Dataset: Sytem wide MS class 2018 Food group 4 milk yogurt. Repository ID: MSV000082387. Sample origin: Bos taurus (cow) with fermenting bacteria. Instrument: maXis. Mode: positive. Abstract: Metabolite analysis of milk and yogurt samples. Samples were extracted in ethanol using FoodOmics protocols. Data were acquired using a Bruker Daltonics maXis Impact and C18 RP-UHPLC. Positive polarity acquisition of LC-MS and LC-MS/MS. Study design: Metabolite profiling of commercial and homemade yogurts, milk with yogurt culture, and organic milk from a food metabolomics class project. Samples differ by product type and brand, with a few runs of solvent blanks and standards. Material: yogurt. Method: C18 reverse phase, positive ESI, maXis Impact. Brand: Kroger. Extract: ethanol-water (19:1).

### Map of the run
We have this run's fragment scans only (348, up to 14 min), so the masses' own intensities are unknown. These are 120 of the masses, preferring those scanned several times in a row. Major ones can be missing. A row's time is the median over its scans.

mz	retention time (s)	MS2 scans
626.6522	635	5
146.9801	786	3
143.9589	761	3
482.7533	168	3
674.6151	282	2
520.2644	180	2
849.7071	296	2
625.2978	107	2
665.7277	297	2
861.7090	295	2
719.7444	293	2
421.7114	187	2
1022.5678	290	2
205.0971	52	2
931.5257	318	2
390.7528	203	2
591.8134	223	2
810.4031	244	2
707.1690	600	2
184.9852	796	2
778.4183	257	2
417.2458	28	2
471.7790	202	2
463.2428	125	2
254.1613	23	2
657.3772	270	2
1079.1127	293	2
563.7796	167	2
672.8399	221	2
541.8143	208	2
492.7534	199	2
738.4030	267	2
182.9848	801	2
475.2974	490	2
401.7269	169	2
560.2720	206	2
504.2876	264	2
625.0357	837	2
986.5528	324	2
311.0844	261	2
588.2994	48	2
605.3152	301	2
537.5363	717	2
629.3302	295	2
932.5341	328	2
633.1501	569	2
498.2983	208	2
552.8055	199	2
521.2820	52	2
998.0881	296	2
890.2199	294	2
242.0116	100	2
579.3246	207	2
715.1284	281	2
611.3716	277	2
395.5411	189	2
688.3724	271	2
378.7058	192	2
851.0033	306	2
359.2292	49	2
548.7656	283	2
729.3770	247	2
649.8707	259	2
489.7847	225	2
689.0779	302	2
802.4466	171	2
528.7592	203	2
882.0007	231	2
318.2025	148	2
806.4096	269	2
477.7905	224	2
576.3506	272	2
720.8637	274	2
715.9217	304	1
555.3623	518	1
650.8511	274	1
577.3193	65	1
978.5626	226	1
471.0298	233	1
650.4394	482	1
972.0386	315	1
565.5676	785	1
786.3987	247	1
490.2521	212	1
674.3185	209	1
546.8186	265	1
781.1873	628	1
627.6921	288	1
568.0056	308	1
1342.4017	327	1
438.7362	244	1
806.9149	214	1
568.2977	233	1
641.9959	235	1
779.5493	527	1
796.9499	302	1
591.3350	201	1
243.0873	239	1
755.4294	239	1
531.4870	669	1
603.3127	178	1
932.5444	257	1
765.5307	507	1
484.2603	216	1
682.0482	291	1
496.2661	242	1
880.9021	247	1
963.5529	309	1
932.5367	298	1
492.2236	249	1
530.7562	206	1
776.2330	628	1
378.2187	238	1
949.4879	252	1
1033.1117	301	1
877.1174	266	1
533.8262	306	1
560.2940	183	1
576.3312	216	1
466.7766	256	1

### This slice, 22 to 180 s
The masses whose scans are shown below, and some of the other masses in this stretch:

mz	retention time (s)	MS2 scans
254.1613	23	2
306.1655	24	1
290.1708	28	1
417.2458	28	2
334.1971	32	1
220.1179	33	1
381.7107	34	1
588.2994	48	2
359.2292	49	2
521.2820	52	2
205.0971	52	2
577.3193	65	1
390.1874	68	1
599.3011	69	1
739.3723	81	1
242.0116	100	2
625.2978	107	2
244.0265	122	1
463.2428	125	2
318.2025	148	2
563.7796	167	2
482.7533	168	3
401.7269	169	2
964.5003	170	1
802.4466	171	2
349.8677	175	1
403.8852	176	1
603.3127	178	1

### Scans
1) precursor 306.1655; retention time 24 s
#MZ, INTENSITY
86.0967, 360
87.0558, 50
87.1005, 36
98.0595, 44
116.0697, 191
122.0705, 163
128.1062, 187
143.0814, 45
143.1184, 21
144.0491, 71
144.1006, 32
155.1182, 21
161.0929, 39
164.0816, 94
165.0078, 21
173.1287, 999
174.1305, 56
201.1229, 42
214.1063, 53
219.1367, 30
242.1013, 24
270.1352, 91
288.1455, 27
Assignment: Ion C12H24N3O6+, likely [M+H]+ of C12H23N3O6; structure open. Class: Polypeptides.
Chance of each structure for C12H23N3O6 [M+H]+: Ser-Leu-Ser, CC(C)CC(NC(=O)C(N)CO)C(=O)NC(CO)C(=O)O (17%); Leu-Ser-Ser, CC(C)CC(N)C(=O)NC(CO)C(=O)NC(CO)C(=O)O (3%); none of these (80%)
Peak formulas, by exact mass: 86.0967 = C5H12N+; 87.0558 = C3H7N2O+; 98.0595 = C5H8NO+; 116.0697 = C5H10NO2+; 122.0705 = C6H8N3+; 128.1062 = C7H14NO+; 143.0814 = C6H11N2O2+; 164.0816 = C8H10N3O+; 173.1287 = C8H17N2O2+; 201.1229 = C9H17N2O3+; 214.1063 = C10H16NO4+

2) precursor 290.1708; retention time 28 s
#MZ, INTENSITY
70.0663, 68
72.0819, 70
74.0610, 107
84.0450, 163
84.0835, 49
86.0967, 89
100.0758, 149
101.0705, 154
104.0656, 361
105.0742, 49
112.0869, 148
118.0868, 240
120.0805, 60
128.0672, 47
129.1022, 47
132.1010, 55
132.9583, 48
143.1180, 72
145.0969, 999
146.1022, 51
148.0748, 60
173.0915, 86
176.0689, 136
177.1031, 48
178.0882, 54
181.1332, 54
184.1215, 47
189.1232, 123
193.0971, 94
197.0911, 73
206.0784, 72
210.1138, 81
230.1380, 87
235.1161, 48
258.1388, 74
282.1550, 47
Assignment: Ion C12H24N3O5+, likely [M+H]+ of C12H23N3O5; structure open.
Peak formulas, by exact mass: 84.0450 = C4H6NO+; 86.0967 = C5H12N+; 100.0758 = C5H10NO+; 101.0705 = C4H9N2O+; 112.0869 = C5H10N3+; 118.0868 = C5H12NO2+; 120.0805 = C8H10N+; 129.1022 = C6H13N2O+; 132.1010 = C6H14NO2+; 143.1180 = C7H15N2O+; 145.0969 = C6H13N2O2+; 148.0748 = C9H10NO+; 173.0915 = C7H13N2O3+; 181.1332 = C10H17N2O+; 189.1232 = C8H17N2O3+; 193.0971 = C10H13N2O2+; 197.0911 = C9H13N2O3+; 230.1380 = C11H20NO4+

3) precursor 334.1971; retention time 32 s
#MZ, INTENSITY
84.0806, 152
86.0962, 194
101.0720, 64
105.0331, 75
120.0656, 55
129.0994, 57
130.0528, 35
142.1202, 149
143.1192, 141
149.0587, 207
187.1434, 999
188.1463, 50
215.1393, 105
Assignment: Ion C14H28N3O6+, likely [M+H]+ of C14H27N3O6; structure open.
Chance of each structure for C14H27N3O6 [M+H]+: Thr-Leu-Thr, CC(C)CC(NC(=O)C(N)C(C)O)C(=O)NC(C(=O)O)C(C)O (19%); Thr-Ile-Thr, CCC(C)C(NC(=O)C(N)C(C)O)C(=O)NC(C(=O)O)C(C)O (11%); none of these (70%)
Peak formulas, by exact mass: 84.0806 = C5H10N+; 86.0962 = C5H12N+; 105.0331 = C7H5O+; 120.0656 = C4H10NO3+; 149.0587 = C9H9O2+; 187.1434 = C9H19N2O2+; 215.1393 = C10H19N2O3+

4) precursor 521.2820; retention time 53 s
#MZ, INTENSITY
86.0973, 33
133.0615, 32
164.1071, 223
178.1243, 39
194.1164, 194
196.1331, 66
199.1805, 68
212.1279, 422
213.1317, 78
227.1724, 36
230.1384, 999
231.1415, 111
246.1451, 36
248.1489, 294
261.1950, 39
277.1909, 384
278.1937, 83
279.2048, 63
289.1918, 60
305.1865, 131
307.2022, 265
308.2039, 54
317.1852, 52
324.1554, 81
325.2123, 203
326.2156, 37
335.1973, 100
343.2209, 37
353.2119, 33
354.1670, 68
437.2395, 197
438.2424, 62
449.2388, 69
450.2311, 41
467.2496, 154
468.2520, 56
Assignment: Ion C22H41N4O10+, likely [M+H]+ of C22H40N4O10; structure open. Class: Carboxylic acids and derivatives.
Peak formulas, by exact mass: 164.1071 = C10H14NO+; 194.1164 = C11H16NO2+; 196.1331 = C11H18NO2+; 199.1805 = C11H23N2O+; 212.1279 = C11H18NO3+; 230.1384 = C11H20NO4+; 248.1489 = C11H22NO5+; 277.1909 = C16H25N2O2+; 279.2048 = C16H27N2O2+; 307.2022 = C17H27N2O3+; 325.2123 = C17H29N2O4+; 437.2395 = C21H33N4O6+; 450.2311 = C20H36NO10+; 467.2496 = C22H35N4O7+

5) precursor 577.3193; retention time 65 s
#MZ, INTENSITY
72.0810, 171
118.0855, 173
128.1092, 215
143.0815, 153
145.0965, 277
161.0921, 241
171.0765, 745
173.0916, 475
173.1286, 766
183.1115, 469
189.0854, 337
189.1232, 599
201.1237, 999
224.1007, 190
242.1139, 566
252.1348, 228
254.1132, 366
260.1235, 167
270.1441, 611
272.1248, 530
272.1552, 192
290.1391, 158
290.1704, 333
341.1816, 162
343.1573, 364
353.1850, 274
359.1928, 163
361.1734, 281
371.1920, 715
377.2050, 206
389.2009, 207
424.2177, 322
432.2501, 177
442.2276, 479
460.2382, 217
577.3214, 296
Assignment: [M+H]+ of C24H44N6O10; probably CC(NC(=O)C(NC(=O)C(CO)NC(=O)C(NC(=O)C(N)C(C)C)C(C)O)C(C)O)C(=O)NC(C(=O)O)C(C)C or a near isomer. Class: Carboxylic acids and derivatives.
Peak formulas, by exact mass: 72.0810 = C4H10N+; 118.0855 = C5H12NO2+; 143.0815 = C6H11N2O2+; 145.0965 = C6H13N2O2+; 161.0921 = C6H13N2O3+; 171.0765 = C7H11N2O3+; 173.0916 = C7H13N2O3+; 173.1286 = C8H17N2O2+; 183.1115 = C9H15N2O2+; 189.1232 = C8H17N2O3+; 201.1237 = C9H17N2O3+; 254.1132 = C11H16N3O4+; 260.1235 = C10H18N3O5+; 270.1441 = C12H20N3O4+; 272.1552 = C7H22N5O6+; 290.1704 = C12H24N3O5+; 341.1816 = C15H25N4O5+; 353.1850 = C21H25N2O3+; 361.1734 = C16H27NO8+•; 371.1920 = C16H27N4O6+; 389.2009 = C16H29N4O7+; 424.2177 = C18H34NO10+; 432.2501 = C23H34N3O5+; 442.2276 = C19H32N5O7+; 460.2382 = C19H34N5O8+; 577.3214 = precursor

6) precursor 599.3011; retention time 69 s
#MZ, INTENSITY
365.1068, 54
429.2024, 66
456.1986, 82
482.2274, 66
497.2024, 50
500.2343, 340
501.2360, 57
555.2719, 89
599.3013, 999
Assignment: Comes out with scan 5, and together they fit one molecule, C24H44N6O10, as [M+H]+ there and [M+Na]+ here. The ion is then C24H44N6NaO10+.
Chance of each structure for C24H44N6O10 [M+Na]+: CC(NC(=O)C(NC(=O)C(CO)NC(=O)C(NC(=O)C(N)C(C)C)C(C)O)C(C)O)C(=O)NC(C(=O)O)C(C)C (13%); none of these (87%)
Peak formulas, by exact mass: 365.1068 = C13H18N4NaO7+; 500.2343 = C21H34N5O9+; 555.2719 = C22H40N6NaO9+; 599.3013 = precursor

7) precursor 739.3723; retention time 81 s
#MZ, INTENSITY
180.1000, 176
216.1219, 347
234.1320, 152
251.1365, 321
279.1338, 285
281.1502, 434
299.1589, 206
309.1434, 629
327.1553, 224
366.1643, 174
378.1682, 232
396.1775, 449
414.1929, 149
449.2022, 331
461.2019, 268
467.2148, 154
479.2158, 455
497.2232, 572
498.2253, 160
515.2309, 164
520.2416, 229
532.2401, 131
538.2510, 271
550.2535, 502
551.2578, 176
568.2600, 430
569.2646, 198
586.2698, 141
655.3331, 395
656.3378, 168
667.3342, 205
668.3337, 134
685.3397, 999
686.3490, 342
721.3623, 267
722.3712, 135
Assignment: Ion C40H48FN8O5+; neutral C40H47FN8O5, RDBE 21; structure open.
Peak formulas, by exact mass: 234.1320 = C10H20NO5+; 366.1643 = C26H21FN+; 655.3331 = C35H43N8O5+; 667.3342 = C36H43N8O5+; 685.3397 = C40H42FN8O2+; 686.3490 = C40H43FN8O2+•; 721.3623 = C40H46FN8O4+; 722.3712 = C40H47FN8O4+•

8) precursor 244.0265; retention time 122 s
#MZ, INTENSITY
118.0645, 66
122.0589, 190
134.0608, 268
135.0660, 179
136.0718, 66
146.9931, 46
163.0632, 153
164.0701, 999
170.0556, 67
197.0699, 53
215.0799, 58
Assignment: Tentative formulas, best first: C9H10NO5S+, score 0.27. Neutral losses: SO3 to 164.0701. Low-mass fragments fit 170.0556 C6H8N3O3+, 118.0645 C8H8N+.

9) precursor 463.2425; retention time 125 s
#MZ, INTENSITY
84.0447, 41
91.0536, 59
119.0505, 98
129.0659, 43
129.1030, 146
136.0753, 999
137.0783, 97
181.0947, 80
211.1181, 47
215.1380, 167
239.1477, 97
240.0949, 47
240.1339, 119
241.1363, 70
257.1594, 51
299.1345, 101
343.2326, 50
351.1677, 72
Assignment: Low-mass fragments fit 136.0753 C8H10NO+, 91.0536 C7H7+. Commonly read as 136.0753 (tyrosine immonium), though other structures fit.

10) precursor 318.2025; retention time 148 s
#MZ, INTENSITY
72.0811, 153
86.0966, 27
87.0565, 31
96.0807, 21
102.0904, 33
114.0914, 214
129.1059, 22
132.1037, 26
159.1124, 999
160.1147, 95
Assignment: Ion C14H28N3O5+, likely [M+H]+ of C14H27N3O5; structure open. Class: Carboxylic acids and derivatives.
Chance of each structure for C14H27N3O5 [M+H]+: Ser-Val-Leu, CC(C)CC(NC(=O)C(NC(=O)C(N)CO)C(C)C)C(=O)O (15%); Ser-Val-Ile, CCC(C)C(NC(=O)C(NC(=O)C(N)CO)C(C)C)C(=O)O (12%); none of these (73%)
Peak formulas, by exact mass: 72.0811 = C4H10N+; 114.0914 = C6H12NO+; 159.1124 = C7H15N2O2+

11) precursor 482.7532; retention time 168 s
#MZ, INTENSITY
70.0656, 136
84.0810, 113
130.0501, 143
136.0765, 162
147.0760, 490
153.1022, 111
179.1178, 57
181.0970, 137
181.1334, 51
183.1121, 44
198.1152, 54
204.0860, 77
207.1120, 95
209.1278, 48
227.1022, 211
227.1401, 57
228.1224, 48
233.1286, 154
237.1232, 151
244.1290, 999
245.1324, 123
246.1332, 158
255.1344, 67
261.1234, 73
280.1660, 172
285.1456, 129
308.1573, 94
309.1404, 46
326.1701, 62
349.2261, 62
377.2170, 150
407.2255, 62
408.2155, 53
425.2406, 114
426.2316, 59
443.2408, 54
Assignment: Low-mass fragments fit 153.1022 C8H13N2O+, 147.0760 C5H11N2O3+, 130.0501 C5H8NO3+, 84.0810 C5H10N+, 70.0656 C4H8N+.

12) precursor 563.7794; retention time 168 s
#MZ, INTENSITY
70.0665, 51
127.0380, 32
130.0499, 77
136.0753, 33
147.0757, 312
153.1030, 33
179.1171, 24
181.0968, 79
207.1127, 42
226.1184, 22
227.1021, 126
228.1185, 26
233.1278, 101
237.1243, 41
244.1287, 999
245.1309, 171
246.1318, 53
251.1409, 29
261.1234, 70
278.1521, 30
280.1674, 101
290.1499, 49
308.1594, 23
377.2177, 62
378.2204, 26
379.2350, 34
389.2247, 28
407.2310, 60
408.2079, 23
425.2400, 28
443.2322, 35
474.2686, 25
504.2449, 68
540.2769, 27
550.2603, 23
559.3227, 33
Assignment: Low-mass fragments fit 147.0757 C5H11N2O3+, 130.0499 C5H8NO3+.

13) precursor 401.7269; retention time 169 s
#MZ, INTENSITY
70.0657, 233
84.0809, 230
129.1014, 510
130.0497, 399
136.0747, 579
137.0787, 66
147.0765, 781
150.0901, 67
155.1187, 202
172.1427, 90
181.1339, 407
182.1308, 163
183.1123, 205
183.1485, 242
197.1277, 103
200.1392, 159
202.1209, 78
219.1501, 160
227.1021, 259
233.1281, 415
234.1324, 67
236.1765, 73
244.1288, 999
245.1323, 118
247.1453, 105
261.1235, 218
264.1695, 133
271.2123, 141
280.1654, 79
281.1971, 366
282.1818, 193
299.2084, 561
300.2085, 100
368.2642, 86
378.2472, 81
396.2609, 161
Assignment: Low-mass fragments fit 130.0497 C5H8NO3+, 84.0809 C5H10N+. Commonly read as 84.0809 (lysine or pipecolate immonium), though other structures fit.

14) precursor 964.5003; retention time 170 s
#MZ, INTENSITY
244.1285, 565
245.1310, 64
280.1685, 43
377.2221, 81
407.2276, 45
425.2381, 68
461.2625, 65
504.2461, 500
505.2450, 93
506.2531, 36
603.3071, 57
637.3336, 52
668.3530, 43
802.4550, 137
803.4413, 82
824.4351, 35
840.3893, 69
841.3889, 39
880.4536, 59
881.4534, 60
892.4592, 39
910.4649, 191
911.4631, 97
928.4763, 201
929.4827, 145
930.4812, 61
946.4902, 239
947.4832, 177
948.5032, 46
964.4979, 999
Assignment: Neutral losses: 2 H2O to 928.4763, 3 H2O to 910.4649.

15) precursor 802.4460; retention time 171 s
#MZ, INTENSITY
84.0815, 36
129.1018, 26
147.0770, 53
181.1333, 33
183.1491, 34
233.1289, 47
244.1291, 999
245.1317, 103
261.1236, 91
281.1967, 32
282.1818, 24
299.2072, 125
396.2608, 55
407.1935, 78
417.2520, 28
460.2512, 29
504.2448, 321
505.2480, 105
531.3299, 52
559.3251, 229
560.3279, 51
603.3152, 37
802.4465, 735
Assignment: [M+H]+ of C38H59N9O10; a weak lead is CC(NC(=O)C(N)CCCCN)C(=O)NC(C(=O)N1CCCC1C(=O)NC(Cc1ccc(O)cc1)C(=O)N1CCCC1C(=O)NC(CCC(N)=O)C(=O)O)C(C)C or something close to it. Class: Carboxylic acids and derivatives.
Peak formulas, by exact mass: 233.1289 = C13H17N2O2+; 261.1236 = C14H17N2O3+; 299.2072 = C14H27N4O3+; 504.2448 = C24H34N5O7+; 802.4465 = precursor

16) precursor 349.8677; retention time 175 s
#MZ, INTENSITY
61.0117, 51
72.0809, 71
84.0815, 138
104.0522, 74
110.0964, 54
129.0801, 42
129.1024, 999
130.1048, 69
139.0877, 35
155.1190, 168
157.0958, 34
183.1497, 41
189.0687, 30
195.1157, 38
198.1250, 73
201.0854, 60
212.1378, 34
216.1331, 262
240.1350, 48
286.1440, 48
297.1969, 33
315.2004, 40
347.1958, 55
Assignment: Low-mass fragments fit 129.1024 C6H13N2O+, 110.0964 C7H12N+, 72.0809 C4H10N+.

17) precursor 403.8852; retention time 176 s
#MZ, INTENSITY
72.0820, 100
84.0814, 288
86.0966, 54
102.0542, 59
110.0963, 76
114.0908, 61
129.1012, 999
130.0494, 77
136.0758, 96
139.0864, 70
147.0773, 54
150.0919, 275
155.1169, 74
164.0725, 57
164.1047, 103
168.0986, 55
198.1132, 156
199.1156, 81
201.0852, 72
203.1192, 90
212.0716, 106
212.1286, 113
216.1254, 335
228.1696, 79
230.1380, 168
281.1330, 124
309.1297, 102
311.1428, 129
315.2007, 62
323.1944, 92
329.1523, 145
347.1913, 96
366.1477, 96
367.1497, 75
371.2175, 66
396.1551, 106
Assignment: Low-mass fragments fit 139.0864 C7H11N2O+, 136.0758 C8H10NO+, 130.0494 C5H8NO3+, 110.0963 C7H12N+, 102.0542 C4H8NO2+, 86.0966 C5H12N+.

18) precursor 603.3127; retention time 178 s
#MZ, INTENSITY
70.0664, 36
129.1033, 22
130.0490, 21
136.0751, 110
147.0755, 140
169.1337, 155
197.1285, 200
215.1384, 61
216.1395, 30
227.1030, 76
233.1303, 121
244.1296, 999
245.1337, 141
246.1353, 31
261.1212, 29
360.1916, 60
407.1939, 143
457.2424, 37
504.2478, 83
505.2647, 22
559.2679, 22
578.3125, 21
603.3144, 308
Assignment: [M+H]+ of C29H42N6O8; probably CC(C)C(N)C(=O)N1CCCC1C(=O)NC(Cc1ccc(O)cc1)C(=O)N1CCCC1C(=O)NC(CCC(N)=O)C(=O)O or a near isomer. Class: Polypeptides.
Peak formulas, by exact mass: 136.0751 = C8H10NO+; 147.0755 = C5H11N2O3+; 169.1337 = C9H17N2O+; 197.1285 = C10H17N2O2+; 215.1384 = C10H19N2O3+; 360.1916 = C19H26N3O4+; 603.3144 = precursor

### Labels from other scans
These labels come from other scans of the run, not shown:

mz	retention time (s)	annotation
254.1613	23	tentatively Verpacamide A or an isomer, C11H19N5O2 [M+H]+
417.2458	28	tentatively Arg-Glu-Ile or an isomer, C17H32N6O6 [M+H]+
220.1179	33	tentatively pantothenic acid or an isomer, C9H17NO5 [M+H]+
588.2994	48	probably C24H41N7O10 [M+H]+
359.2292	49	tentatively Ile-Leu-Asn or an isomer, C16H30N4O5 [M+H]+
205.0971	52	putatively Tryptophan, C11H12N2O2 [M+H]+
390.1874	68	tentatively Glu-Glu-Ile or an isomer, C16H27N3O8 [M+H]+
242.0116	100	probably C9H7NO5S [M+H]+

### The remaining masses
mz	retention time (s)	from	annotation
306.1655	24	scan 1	probably C12H23N3O6 [M+H]+
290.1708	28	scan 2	probably C12H23N3O5 [M+H]+
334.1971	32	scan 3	probably C14H27N3O6 [M+H]+
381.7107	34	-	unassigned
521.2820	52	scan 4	probably C22H40N4O10 [M+H]+
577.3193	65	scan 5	likely CC(NC(=O)C(NC(=O)C(CO)NC(=O)C(NC(=O)C(N)C(C)C)C(C)O)C(C)O)C(=O)NC(C(=O)O)C(C)C or an isomer, C24H44N6O10 [M+H]+
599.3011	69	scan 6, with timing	probably [M+Na]+ of the molecule that gives 577.3193 (C24H44N6O10)
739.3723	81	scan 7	C40H48FN8O5+
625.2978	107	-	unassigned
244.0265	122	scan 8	unassigned
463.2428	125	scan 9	unassigned
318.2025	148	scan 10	probably C14H27N3O5 [M+H]+
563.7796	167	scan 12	unassigned
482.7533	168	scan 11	unassigned
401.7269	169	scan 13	unassigned
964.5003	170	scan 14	unassigned
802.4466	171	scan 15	tentatively CC(NC(=O)C(N)CCCCN)C(=O)NC(C(=O)N1CCCC1C(=O)NC(Cc1ccc(O)cc1)C(=O)N1CCCC1C(=O)NC(CCC(N)=O)C(=O)O)C(C)C or an isomer, C38H59N9O10 [M+H]+
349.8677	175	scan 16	unassigned
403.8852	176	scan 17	unassigned
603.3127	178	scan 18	likely CC(C)C(N)C(=O)N1CCCC1C(=O)NC(Cc1ccc(O)cc1)C(=O)N1CCCC1C(=O)NC(CCC(N)=O)C(=O)O or an isomer, C29H42N6O8 [M+H]+

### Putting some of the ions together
- At 65 s, 2 masses probably come from one molecule, likely CC(NC(=O)C(NC(=O)C(CO)NC(=O)C(NC(=O)C(N)C(C)C)C(C)O)C(C)O)C(=O)NC(C(=O)O)C(C)C or an isomer (C24H44N6O10): 577.3193 [M+H]+ and 599.3011 [M+Na]+.